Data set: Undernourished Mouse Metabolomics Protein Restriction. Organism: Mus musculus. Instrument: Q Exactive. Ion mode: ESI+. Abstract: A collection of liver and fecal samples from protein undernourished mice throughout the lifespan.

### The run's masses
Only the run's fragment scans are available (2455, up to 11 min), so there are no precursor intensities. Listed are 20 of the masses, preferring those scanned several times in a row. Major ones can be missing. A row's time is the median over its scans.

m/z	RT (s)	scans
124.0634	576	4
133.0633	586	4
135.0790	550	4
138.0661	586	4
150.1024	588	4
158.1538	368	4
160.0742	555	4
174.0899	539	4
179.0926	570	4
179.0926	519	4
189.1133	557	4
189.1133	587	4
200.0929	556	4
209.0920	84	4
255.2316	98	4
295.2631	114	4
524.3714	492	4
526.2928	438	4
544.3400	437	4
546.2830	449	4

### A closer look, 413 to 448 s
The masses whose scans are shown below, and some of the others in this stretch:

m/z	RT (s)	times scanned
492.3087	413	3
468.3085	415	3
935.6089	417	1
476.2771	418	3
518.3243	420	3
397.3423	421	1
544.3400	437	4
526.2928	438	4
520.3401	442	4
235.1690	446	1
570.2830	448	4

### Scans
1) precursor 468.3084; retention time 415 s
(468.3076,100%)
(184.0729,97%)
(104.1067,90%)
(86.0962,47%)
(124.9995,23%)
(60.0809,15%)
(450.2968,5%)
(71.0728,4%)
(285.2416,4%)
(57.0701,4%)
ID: [M+H]+ of LPC 14:0, C22H46NO7P (rule-based lipid annotation). Branching and the place of the chain on the backbone are not determined.
Peak assignments: 468.3076 = C22H47NO7P+ (precursor); 450.2968 = C22H45NO6P+ loss of H2O; 184.0729 = C5H15NO4P+; 124.9995 = C2H6O4P+; 104.1067 = C5H14NO+; 86.0962 = C5H12N+; 60.0809 = C3H10N+

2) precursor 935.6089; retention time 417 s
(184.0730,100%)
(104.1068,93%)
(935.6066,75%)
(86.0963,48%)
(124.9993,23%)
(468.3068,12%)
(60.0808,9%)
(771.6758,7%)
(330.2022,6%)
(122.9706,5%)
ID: Comes out with scan 1, and together they fit one molecule, C22H46NO7P, as [M+H]+ there and [2M+H]+ here. So this ion is probably C44H93N2O14P2+.
Peak assignments: 935.6066 = C44H93N2O14P2+ (precursor); 468.3068 = C22H47NO7P+; 184.0730 = C5H15NO4P+; 124.9993 = C2H6O4P+; 104.1068 = C5H14NO+; 86.0963 = C5H12N+; 60.0808 = C3H10N+

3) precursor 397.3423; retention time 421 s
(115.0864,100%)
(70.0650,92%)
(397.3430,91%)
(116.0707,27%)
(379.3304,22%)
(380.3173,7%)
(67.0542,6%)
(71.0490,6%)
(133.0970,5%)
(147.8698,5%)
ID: Level 3: related to FA 16:1 amide of ornithine, with +C2H4 (+28.0313 Da). That gives C23H44N2O3 ([M+H]+). Probably C2H4 more (chain two carbons longer, or two methyls); the site is not known. The link is tentative.
Peak assignments: 397.3430 = C23H45N2O3+ (precursor); 379.3304 = C23H43N2O2+ loss of H2O; 133.0970 = C5H13N2O2+; 116.0707 = C5H10NO2+; 115.0864 = C5H11N2O+; 71.0490 = C4H7O+; 70.0650 = C4H8N+; 67.0542 = C5H7+

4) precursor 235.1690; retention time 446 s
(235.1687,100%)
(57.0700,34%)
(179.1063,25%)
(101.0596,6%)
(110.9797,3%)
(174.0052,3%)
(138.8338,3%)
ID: Likely formula C15H22O2 ([M+H]+, ion C15H23O2+). (p = 0.96).
Peak assignments: 235.1687 = C15H23O2+ (precursor); 179.1063 = C11H15O2+ loss of C4H8; 101.0596 = C5H9O2+ loss of C10H14; 57.0700 = C4H9+ loss of C11H14O2
Ranked candidates for C15H22O2 [M+H]+: 3,5-Ditert-butyl-4-hydroxybenzaldehyde, CC(C)(C)c1cc(C=O)cc(C(C)(C)C)c1O (0.48); 3,5-Di-tert-butylsalicylaldehyde, CC(C)(C)c1cc(C=O)c(O)c(C(C)(C)C)c1 (0.09); 2-methylpropyl 4-tert-butylbenzoate, CC(C)COC(=O)c1ccc(C(C)(C)C)cc1 (0.03); not listed (0.40)

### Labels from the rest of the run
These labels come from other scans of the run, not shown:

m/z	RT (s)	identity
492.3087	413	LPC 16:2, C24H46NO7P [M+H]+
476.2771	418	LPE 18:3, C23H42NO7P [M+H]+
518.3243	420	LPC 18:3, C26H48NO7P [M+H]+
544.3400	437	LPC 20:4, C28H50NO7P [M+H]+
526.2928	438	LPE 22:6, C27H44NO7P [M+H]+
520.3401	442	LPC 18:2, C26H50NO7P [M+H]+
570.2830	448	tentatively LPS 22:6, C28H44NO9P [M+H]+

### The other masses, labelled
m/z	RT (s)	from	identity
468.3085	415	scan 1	LPC 14:0, C22H46NO7P [M+H]+
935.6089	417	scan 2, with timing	probably [2M+H]+ of the molecule that gives 468.3085 (LPC 14:0)
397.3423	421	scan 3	probably C23H44N2O3 [M+H]+
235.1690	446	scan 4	probably C15H22O2 [M+H]+

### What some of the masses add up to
- At 415 s, 2 masses probably come from one molecule, LPC 14:0 (C22H46NO7P): 468.3085 [M+H]+ and 935.6089 [2M+H]+.